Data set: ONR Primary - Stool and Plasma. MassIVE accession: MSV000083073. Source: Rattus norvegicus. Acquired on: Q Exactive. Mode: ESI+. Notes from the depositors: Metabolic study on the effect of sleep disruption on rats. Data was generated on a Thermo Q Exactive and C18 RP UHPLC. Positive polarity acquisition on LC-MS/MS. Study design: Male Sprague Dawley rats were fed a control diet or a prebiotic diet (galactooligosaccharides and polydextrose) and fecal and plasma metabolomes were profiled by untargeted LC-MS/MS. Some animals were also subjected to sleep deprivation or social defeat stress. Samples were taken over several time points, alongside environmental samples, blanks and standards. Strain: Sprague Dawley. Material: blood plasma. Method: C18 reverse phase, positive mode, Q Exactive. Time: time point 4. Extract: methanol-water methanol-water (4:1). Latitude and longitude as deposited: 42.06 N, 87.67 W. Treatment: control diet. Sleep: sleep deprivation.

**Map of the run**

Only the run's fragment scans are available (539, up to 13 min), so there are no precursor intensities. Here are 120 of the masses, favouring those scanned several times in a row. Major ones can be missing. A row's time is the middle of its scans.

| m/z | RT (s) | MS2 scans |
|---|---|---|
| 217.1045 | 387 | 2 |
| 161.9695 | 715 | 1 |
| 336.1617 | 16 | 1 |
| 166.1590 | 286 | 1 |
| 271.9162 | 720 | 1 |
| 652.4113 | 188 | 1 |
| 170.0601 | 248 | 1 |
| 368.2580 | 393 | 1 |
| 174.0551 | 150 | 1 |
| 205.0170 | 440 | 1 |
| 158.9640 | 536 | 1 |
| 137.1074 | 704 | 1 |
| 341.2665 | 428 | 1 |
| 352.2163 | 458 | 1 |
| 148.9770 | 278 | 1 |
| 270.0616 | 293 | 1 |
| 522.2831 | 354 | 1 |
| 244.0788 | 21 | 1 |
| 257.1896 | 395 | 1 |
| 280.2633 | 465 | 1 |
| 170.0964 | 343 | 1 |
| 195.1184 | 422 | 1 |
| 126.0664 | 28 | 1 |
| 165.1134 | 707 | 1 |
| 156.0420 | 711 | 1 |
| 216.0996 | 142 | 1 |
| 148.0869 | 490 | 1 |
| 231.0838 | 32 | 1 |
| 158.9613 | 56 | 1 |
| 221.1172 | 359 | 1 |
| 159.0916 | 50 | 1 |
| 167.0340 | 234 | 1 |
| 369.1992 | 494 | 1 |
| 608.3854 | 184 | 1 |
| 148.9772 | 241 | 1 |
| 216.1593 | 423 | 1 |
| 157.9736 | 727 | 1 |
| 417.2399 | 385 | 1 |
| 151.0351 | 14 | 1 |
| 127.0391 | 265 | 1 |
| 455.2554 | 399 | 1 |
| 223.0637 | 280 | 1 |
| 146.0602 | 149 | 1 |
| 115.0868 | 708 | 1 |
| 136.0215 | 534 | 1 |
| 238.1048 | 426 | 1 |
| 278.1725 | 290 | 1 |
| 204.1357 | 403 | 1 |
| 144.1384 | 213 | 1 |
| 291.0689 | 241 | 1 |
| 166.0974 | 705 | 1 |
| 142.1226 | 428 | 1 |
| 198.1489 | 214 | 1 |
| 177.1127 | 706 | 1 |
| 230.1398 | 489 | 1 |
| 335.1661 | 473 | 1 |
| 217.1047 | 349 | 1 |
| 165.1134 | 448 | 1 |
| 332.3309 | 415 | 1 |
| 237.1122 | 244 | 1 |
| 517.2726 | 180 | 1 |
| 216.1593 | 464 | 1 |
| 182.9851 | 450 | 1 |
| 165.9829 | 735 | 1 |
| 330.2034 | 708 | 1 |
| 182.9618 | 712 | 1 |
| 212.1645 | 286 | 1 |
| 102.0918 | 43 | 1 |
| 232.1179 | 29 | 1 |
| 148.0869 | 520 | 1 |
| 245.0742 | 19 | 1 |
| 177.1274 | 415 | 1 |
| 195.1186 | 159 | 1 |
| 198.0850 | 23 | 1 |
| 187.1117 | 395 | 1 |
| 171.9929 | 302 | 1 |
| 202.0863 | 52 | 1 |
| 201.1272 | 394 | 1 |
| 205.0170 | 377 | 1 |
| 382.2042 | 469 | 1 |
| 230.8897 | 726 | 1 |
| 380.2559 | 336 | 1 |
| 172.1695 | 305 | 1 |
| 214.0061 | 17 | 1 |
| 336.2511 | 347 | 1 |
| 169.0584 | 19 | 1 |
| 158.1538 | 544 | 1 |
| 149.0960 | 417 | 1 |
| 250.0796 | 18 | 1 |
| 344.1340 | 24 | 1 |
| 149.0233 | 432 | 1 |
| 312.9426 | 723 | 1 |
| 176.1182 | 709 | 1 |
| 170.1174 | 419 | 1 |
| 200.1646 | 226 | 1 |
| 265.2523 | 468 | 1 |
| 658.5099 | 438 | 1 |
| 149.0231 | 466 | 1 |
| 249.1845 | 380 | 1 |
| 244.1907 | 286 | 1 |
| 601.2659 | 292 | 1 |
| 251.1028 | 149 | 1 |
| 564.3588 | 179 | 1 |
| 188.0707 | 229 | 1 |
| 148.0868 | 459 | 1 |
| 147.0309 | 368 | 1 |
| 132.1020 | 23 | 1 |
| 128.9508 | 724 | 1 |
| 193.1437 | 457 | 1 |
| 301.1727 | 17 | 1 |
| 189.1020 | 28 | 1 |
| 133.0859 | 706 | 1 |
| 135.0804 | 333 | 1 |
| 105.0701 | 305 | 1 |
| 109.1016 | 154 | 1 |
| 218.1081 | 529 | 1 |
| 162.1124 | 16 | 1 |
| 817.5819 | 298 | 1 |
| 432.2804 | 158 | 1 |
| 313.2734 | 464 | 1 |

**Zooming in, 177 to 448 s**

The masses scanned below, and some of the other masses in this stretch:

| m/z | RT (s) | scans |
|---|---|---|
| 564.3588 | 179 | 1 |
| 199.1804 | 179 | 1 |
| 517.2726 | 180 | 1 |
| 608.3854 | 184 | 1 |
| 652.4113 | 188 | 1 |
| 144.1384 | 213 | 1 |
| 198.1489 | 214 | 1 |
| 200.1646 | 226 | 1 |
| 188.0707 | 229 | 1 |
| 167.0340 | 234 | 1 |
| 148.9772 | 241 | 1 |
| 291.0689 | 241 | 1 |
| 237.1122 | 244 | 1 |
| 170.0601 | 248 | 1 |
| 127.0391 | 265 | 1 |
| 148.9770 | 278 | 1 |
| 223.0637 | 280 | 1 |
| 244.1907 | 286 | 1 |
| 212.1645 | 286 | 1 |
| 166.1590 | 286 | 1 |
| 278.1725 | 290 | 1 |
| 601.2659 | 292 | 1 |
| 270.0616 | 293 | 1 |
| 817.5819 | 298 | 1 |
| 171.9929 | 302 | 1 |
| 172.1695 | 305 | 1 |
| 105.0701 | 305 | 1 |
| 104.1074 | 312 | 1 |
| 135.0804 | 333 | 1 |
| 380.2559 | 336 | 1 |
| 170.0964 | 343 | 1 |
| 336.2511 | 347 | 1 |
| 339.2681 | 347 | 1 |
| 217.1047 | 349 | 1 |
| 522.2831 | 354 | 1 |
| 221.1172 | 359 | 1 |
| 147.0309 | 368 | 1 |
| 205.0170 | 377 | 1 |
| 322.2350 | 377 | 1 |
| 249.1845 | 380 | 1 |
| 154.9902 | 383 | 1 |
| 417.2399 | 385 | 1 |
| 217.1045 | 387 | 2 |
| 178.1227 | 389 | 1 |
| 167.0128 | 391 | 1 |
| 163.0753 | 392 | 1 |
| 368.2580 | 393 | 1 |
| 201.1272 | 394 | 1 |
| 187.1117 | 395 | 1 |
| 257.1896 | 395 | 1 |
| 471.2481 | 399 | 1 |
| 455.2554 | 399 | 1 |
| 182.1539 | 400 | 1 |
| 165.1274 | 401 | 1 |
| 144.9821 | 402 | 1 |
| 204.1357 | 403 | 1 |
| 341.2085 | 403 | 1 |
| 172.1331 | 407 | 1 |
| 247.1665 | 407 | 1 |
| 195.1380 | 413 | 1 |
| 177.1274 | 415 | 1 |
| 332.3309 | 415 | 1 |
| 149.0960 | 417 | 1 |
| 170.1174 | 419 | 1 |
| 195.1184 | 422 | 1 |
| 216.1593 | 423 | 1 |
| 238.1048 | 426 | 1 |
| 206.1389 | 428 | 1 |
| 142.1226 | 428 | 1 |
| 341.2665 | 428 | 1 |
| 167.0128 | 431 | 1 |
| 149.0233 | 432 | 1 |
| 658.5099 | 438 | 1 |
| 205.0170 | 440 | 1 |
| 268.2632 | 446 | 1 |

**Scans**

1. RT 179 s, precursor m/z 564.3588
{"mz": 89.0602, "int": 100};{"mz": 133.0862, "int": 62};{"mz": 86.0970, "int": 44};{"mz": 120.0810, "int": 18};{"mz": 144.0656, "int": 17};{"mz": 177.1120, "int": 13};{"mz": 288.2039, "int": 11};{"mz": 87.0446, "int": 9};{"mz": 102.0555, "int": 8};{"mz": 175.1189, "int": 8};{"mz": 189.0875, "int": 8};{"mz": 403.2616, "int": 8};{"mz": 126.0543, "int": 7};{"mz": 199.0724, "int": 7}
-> Ion formula C24H54NO13+; adduct and structure open. (p = 0.98).
Annotated peaks:
  87.0446: C4H7O2+
  89.0602: C4H9O2+
  133.0862: C6H13O3+
  177.1120: C8H17O4+

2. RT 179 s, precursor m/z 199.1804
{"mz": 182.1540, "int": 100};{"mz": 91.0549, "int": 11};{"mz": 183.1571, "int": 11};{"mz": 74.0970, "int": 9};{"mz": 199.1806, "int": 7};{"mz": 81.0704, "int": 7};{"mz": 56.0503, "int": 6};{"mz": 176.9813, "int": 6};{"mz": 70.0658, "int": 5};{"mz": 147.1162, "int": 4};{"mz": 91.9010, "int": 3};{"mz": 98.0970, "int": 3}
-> Ion formula C11H23N2O+; adduct and structure open. (p = 0.96).
Annotated peaks:
  56.0503: C3H6N+
  70.0658: C4H8N+
  74.0970: C4H12N+
  81.0704: C6H9+
  91.0549: C7H7+
  182.1540: C11H20NO+
  199.1806: C11H23N2O+ (precursor)

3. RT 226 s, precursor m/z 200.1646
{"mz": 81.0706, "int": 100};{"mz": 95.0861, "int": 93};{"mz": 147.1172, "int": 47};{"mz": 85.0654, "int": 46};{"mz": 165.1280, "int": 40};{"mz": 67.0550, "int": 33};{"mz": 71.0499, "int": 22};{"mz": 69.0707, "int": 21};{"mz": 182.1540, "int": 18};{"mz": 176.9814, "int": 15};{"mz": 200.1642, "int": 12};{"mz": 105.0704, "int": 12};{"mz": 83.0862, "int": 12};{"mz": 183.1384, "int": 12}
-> Ion formula C11H22NO2+; adduct and structure open. (p = 0.98).
Annotated peaks:
  67.0550: C5H7+
  69.0707: C5H9+
  71.0499: C4H7O+
  81.0706: C6H9+
  83.0862: C6H11+
  85.0654: C5H9O+
  95.0861: C7H11+
  105.0704: C8H9+
  147.1172: C11H15+
  165.1280: C11H17O+
  182.1540: C11H20NO+
  183.1384: C11H19O2+
  200.1642: C11H22NO2+ (precursor)

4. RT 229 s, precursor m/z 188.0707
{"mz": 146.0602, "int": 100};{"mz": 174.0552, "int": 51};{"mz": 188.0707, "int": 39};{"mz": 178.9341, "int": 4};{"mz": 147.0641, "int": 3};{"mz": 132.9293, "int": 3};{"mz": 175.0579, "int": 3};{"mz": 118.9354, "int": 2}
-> Ion formula C11H10NO2+; adduct and structure open. (p = 1.00).
Annotated peaks:
  146.0602: C9H8NO+
  174.0552: C10H8NO2+
  188.0707: C11H10NO2+ (precursor)

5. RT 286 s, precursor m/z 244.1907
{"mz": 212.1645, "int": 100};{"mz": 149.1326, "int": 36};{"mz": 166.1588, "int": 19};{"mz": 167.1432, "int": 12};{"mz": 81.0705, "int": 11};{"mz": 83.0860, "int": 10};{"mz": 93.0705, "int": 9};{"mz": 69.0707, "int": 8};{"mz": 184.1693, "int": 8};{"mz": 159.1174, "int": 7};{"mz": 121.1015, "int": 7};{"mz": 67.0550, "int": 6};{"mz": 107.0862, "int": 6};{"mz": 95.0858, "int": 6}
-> Likely formula C13H25NO3 ([M+H]+, ion C13H26NO3+). (p = 0.97). Class: Fatty Acyls.
Annotated peaks:
  67.0550: C5H7+
  69.0707: C5H9+
  81.0705: C6H9+
  83.0860: C6H11+
  93.0705: C7H9+
  95.0858: C7H11+
  107.0862: C8H11+
  121.1015: C9H13+
  149.1326: C11H17+
  159.1174: C12H15+
  166.1588: C11H20N+
  167.1432: C11H19O+
  184.1693: C11H22NO+
  212.1645: C12H22NO2+

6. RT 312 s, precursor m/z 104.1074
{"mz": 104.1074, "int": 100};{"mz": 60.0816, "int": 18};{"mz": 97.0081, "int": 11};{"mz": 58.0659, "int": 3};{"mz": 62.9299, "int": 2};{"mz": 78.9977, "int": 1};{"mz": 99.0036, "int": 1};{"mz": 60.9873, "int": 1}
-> Ion formula C5H14NO+; adduct and structure open. (p = 1.00). Class: Organonitrogen compounds. Possibly formed in the source.
Annotated peaks:
  58.0659: C3H8N+
  60.0816: C3H10N+
  104.1074: C5H14NO+ (precursor)

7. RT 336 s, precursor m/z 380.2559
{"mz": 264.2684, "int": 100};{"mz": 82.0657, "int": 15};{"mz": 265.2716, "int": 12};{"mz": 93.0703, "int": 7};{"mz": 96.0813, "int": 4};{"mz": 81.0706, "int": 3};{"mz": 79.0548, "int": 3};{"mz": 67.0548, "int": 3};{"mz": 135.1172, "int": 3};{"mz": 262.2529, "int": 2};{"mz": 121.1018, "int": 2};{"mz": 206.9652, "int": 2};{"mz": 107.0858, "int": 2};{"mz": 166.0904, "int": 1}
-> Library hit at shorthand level: SPBP 18:1;O2 | C18H38NO5P | [M+H]+. The places of the oxygens and of any double bond are not determined.
Annotated peaks:
  67.0548: C5H7+
  79.0548: C6H7+
  81.0706: C6H9+
  82.0657: C5H8N+
  93.0703: C7H9+
  96.0813: C6H10N+
  107.0858: C8H11+
  121.1018: C9H13+
  135.1172: C10H15+

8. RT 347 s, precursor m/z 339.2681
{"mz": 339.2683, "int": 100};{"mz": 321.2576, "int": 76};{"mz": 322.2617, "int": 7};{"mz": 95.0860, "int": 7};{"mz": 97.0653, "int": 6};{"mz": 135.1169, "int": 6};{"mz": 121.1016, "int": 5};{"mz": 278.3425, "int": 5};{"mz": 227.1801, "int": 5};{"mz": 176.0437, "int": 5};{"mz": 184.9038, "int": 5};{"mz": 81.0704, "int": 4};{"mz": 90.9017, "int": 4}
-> Ion formula probably C24H35O+. (p = 0.59).
Annotated peaks:
  81.0704: C6H9+
  95.0860: C7H11+
  97.0653: C6H9O+
  121.1016: C9H13+
  135.1169: C10H15+
  227.1801: C17H23+
  321.2576: C24H33+
  339.2683: C24H35O+ (precursor)

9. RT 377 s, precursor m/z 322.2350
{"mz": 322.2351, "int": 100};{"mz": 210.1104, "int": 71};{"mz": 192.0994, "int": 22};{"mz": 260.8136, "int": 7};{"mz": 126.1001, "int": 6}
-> Ion formula C17H33NNaO3+; adduct and structure open. (p = 0.94).
Possible structures for C17H33NO3 [M+Na]+ (probability):
  octan-2-yl 7-acetamidoheptanoate, CCCCCCC(C)OC(=O)CCCCCCNC(C)=O (0.12)
  octan-3-yl 7-acetamidoheptanoate, CCCCCC(CC)OC(=O)CCCCCCNC(C)=O (0.03)
  none of these (0.85)
Annotated peaks:
  192.0994: C9H15NNaO2+
  210.1104: C9H17NNaO3+
  322.2351: C17H33NNaO3+ (precursor)

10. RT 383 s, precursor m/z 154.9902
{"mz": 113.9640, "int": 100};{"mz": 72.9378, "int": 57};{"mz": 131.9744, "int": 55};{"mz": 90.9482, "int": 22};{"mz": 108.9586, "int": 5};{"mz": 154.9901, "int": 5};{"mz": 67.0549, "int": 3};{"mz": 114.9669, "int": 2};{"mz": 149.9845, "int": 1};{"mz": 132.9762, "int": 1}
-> Likely inorganic or metal-containing ion. (p = 0.80)

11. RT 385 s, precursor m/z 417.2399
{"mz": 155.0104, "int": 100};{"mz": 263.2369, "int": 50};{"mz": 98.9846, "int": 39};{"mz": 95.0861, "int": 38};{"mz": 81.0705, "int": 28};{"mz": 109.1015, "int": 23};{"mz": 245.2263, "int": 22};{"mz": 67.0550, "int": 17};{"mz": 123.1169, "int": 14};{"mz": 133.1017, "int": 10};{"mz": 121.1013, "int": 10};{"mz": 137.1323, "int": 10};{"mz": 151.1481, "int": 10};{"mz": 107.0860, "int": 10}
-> Ion formula probably C21H38O6P+. (p = 0.64).
Possible structures for C21H37O6P [M+H]+ (probability):
  CPA(18:2(9Z,12Z)/0:0), CCCCCC=CCC=CCCCCCCCC(=O)OCC1COP(=O)(O)O1 (0.43)
  none of these (0.57)
Annotated peaks:
  67.0550: C5H7+
  81.0705: C6H9+
  95.0861: C7H11+
  98.9846: H4O4P+
  107.0860: C8H11+
  109.1015: C8H13+
  121.1013: C9H13+
  123.1169: C9H15+
  133.1017: C10H13+
  137.1323: C10H17+
  151.1481: C11H19+
  155.0104: C3H8O5P+
  245.2263: C18H29+
  263.2369: C18H31O+

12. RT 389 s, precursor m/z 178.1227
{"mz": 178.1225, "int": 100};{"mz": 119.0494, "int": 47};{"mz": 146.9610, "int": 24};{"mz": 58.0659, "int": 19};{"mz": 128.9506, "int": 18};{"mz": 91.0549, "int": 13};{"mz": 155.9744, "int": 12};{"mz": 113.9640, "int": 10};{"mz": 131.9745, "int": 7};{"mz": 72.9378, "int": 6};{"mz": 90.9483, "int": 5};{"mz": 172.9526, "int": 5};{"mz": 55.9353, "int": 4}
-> Ion formula C11H16NO+; adduct and structure open.

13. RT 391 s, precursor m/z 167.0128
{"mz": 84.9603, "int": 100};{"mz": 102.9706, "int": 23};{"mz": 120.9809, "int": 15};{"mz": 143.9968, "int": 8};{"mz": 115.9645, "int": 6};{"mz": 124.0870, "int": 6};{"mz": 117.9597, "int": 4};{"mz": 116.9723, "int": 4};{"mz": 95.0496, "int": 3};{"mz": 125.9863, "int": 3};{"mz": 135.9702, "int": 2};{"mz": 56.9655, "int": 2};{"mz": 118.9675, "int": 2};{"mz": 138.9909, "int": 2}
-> Likely inorganic or metal-containing ion. (p = 0.80)

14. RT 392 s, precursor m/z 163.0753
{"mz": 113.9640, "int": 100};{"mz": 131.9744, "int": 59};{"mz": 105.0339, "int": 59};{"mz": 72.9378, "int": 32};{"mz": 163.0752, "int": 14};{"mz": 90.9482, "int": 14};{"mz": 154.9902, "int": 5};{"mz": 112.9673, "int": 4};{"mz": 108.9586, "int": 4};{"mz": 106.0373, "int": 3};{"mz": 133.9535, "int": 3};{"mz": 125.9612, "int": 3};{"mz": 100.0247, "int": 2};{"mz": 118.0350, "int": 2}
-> Ion formula C10H11O2+; adduct and structure open. Much of the strong signal is not assigned to this ion.

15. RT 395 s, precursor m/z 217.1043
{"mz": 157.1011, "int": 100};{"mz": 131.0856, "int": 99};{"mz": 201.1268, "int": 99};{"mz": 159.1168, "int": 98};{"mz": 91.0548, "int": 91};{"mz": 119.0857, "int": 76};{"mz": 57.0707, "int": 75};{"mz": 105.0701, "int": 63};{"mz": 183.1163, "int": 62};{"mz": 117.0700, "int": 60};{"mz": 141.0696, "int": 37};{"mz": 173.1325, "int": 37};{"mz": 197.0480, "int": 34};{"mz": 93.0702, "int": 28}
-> Mass differences fit H2S to 183.1163. Low-mass fragments fit 159.1168 C12H15+, 157.1011 C12H13+, 131.0856 C10H11+, 119.0857 C9H11+, 117.0700 C9H9+, 105.0701 C8H9+, 93.0702 C7H9+, 91.0548 C7H7+. Often a marker: 91.0548 (benzyl or tropylium); isomers are possible.

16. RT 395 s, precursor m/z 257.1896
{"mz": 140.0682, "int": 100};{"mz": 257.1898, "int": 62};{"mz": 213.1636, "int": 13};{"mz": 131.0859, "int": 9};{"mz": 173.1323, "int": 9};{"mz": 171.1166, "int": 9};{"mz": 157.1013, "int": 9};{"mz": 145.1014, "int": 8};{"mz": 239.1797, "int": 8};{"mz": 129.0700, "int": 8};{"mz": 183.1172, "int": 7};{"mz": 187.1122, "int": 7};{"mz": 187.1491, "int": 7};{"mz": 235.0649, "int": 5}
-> Ion formula C18H25O+; adduct and structure open. Much of the strong signal is not assigned to this ion.

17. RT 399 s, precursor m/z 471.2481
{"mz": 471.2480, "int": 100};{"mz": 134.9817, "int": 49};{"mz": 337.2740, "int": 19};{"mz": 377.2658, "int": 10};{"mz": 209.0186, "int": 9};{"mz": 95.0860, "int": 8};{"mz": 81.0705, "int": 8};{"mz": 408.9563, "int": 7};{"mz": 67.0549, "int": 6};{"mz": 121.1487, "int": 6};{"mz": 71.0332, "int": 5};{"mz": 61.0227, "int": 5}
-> Tentatively CCCCCC=CCC=CCCCCCCCC(=O)OCC(O)COP(=O)(O)OC or a related isomer (C22H41O7P, [M+Na]+). (p = 0.53).
Annotated peaks:
  67.0549: C5H7+
  81.0705: C6H9+
  95.0860: C7H11+
  134.9817: CH5NaO4P+
  209.0186: C4H11NaO6P+
  337.2740: C21H37O3+
  377.2658: C21H38NaO4+
  471.2480: C22H41NaO7P+ (precursor)

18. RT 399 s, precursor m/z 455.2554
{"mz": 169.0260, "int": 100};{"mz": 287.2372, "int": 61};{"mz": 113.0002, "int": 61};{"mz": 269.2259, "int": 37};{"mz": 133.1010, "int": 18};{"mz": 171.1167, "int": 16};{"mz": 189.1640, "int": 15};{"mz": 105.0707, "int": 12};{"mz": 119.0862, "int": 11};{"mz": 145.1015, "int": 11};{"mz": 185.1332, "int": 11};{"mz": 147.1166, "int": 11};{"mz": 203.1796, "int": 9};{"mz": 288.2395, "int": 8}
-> Low-mass fragments fit 171.1167 C13H15+, 147.1166 C11H15+, 145.1015 C11H13+, 133.1010 C10H13+, 119.0862 C9H11+.

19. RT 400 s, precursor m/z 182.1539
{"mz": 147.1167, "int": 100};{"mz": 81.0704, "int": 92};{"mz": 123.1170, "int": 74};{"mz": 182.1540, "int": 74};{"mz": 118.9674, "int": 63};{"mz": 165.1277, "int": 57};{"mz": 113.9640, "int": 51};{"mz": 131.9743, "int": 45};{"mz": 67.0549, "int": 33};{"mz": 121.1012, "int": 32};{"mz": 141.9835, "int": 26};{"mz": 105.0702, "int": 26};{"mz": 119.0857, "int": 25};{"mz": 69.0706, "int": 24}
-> Ion formula C11H20NO+; adduct and structure open. (p = 0.97).
Annotated peaks:
  67.0549: C5H7+
  69.0706: C5H9+
  81.0704: C6H9+
  105.0702: C8H9+
  119.0857: C9H11+
  121.1012: C9H13+
  123.1170: C9H15+
  147.1167: C11H15+
  165.1277: C11H17O+
  182.1540: C11H20NO+ (precursor)

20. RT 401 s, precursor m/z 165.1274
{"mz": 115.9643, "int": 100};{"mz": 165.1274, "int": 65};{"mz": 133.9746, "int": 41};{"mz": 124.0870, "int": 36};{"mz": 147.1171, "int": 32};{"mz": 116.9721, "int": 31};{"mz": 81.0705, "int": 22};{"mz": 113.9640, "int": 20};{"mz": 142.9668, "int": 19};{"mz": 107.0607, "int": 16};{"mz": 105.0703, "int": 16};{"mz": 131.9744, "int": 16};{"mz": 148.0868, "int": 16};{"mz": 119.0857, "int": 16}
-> Ion formula probably C11H17O+. Much of the strong signal is not assigned to this ion.

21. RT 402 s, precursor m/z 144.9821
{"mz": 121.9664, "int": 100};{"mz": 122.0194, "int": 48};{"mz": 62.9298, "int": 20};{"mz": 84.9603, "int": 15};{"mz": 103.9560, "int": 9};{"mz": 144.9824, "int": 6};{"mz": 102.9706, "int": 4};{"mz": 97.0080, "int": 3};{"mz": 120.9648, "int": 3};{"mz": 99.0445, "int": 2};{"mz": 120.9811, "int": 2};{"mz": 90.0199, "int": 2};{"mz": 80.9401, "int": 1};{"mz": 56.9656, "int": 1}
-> Likely inorganic or metal-containing ion. (p = 0.80)

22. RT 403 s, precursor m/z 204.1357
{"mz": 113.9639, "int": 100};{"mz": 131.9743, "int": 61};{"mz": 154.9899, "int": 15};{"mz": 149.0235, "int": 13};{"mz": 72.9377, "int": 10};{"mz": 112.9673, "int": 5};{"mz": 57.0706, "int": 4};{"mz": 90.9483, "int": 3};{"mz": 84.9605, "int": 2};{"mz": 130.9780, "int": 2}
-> Ion formula C11H19NNaO+; adduct and structure open. Another ion of the same compound would help confirm this. Much of the strong signal is not assigned to this ion.

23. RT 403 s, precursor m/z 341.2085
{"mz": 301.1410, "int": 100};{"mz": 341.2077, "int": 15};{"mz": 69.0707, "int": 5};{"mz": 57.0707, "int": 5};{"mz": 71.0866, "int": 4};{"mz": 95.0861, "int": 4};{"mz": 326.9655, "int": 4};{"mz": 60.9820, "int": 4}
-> Ion formula C20H30NaO3+; adduct and structure open. Another ion of the same compound would help confirm this. Much of the strong signal is not assigned to this ion.

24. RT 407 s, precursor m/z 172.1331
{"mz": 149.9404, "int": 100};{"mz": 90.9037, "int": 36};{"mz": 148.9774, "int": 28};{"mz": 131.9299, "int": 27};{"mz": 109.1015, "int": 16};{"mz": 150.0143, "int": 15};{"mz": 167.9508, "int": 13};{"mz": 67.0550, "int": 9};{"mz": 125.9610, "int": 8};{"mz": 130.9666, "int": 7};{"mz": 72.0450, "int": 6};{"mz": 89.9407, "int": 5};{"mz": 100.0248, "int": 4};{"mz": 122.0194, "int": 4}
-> Ion formula probably C9H18NO2+. Much of the strong signal is not assigned to this ion.

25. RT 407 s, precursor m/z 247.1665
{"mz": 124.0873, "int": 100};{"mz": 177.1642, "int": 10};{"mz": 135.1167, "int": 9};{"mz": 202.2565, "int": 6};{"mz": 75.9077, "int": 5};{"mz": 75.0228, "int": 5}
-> Ion formula C12H19N6+; adduct and structure open. This scan alone may not settle the call. (p = 0.96).
Annotated peaks:
  124.0873: C6H10N3+

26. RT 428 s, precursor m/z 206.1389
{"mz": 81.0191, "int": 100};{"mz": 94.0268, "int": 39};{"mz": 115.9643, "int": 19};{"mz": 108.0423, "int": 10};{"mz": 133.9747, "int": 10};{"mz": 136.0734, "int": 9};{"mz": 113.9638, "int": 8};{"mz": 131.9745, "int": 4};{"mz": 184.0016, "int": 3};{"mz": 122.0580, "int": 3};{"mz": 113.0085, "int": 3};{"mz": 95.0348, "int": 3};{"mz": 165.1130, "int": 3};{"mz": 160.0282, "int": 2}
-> Ion formula probably C9H20NO4+. Another ion of the same compound would help confirm this. (p = 0.78)

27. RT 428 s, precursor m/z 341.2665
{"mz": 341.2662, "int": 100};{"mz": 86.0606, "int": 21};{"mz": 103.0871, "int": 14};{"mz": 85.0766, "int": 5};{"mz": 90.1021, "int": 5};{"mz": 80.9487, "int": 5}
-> Ion formula C18H38NaO4+; adduct and structure open. Another ion of the same compound would help confirm this.

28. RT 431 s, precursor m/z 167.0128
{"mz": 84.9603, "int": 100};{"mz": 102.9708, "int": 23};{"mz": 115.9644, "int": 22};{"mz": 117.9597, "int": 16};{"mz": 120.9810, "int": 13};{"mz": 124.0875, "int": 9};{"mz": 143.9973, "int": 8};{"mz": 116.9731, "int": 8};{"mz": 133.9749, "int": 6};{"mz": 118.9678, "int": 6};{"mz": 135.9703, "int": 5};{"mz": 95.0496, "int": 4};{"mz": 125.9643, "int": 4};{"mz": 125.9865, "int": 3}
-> Likely inorganic or metal-containing ion. (p = 0.80)

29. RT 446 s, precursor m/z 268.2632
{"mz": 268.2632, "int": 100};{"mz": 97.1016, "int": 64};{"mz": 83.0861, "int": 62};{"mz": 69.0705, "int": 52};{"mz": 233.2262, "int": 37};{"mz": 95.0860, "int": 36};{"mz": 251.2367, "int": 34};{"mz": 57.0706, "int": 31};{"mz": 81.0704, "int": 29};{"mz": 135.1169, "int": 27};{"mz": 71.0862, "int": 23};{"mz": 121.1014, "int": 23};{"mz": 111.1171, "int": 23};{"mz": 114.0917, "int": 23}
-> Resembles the [M+H]+ spectrum of FA 18:1 amide (m/z 282.2791); the precursor differs by -CH2. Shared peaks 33, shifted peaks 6. That gives C17H33NO ([M+H]+). Suggests one CH2 fewer (demethylated form or lower homolog).
Annotated peaks:
  57.0706: C4H9+
  69.0705: C5H9+
  71.0862: C5H11+
  81.0704: C6H9+
  83.0861: C6H11+
  95.0860: C7H11+
  97.1016: C7H13+
  111.1171: C8H15+
  114.0917: C6H12NO+
  121.1014: C9H13+
  135.1169: C10H15+
  233.2262: C17H29+
  251.2367: C17H31O+
  268.2632: C17H34NO+ (precursor)

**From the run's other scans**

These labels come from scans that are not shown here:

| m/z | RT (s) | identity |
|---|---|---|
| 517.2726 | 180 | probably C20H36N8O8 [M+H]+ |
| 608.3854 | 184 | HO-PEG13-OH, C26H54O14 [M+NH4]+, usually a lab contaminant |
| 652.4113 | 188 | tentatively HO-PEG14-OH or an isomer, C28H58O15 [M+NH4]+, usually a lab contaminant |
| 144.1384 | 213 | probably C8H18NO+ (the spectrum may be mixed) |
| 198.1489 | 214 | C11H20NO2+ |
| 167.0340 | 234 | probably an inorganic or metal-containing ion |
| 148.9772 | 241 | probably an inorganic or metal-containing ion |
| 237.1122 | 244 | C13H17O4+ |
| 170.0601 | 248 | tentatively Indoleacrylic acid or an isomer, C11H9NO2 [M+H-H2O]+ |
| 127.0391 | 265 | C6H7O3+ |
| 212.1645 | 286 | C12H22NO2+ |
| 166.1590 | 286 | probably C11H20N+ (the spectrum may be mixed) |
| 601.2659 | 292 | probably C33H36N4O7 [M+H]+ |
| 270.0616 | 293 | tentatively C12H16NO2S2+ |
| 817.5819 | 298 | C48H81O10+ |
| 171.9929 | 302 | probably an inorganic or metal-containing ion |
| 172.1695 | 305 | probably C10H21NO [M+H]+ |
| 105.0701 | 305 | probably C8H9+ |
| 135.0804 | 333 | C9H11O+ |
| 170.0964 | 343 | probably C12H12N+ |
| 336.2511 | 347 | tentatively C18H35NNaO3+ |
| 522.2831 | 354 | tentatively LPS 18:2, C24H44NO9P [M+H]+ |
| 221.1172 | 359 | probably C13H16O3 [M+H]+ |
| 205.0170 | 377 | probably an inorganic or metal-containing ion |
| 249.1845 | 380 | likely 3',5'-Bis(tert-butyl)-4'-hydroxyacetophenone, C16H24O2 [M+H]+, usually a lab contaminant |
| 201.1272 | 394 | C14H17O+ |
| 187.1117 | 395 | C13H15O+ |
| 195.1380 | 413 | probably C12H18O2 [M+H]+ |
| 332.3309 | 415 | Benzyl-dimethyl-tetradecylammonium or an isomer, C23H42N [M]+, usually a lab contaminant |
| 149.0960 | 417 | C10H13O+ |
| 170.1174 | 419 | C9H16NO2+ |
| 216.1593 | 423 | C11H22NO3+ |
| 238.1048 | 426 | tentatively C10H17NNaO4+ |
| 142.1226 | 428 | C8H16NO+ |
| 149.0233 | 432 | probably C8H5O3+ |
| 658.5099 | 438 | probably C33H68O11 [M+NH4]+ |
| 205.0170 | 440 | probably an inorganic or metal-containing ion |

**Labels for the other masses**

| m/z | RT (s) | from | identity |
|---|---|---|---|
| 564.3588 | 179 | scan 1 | C24H54NO13+ |
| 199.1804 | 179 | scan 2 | C11H23N2O+ |
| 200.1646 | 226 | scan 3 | C11H22NO2+ |
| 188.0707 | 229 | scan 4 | C11H10NO2+ |
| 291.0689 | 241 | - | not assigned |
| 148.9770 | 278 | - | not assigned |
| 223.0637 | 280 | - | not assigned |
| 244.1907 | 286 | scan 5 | probably C13H25NO3 [M+H]+ |
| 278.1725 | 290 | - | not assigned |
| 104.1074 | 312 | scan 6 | C5H14NO+ |
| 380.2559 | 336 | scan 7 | putatively SPBP 18:1;O2, C18H38NO5P [M+H]+ |
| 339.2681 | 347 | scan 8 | tentatively C24H35O+ |
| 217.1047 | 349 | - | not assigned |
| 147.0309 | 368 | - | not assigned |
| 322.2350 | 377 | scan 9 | C17H33NNaO3+ |
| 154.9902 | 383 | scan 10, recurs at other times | probably an inorganic or metal-containing ion (perhaps background, or a peak's tail) |
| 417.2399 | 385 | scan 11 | tentatively C21H38O6P+ |
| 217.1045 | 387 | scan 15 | not assigned |
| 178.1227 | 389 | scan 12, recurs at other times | probably C11H16NO+ (perhaps background, or a peak's tail) |
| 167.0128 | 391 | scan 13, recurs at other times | probably an inorganic or metal-containing ion (perhaps background, or a peak's tail) |
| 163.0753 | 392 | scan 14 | probably C10H11O2+ (the spectrum may be mixed) |
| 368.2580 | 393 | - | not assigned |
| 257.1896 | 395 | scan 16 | probably C18H25O+ (the spectrum may be mixed) |
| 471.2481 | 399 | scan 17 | tentatively CCCCCC=CCC=CCCCCCCCC(=O)OCC(O)COP(=O)(O)OC or an isomer, C22H41O7P [M+Na]+ |
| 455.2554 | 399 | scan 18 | not assigned |
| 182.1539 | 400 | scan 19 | C11H20NO+ |
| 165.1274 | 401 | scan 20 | tentatively C11H17O+ (the spectrum may be mixed) |
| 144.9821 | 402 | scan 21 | probably an inorganic or metal-containing ion |
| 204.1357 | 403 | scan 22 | probably C11H19NNaO+ (the spectrum may be mixed) |
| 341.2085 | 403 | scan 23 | probably C20H30NaO3+ (the spectrum may be mixed) |
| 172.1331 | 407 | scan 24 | tentatively C9H18NO2+ (the spectrum may be mixed) |
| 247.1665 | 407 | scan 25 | probably C12H19N6+ |
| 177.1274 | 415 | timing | probably [M+H-H2O]+ of the molecule that gives 195.1380 (C12H18O2) |
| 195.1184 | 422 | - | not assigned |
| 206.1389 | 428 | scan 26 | tentatively C9H20NO4+ |
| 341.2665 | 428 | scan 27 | probably C18H38NaO4+ |
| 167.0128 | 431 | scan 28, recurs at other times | probably an inorganic or metal-containing ion (perhaps background, or a peak's tail) |
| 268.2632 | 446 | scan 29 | probably C17H33NO [M+H]+ |

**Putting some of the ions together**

- At 413 s, 2 masses probably come from one molecule, C12H18O2: 195.1380 [M+H]+ and 177.1274 [M+H-H2O]+.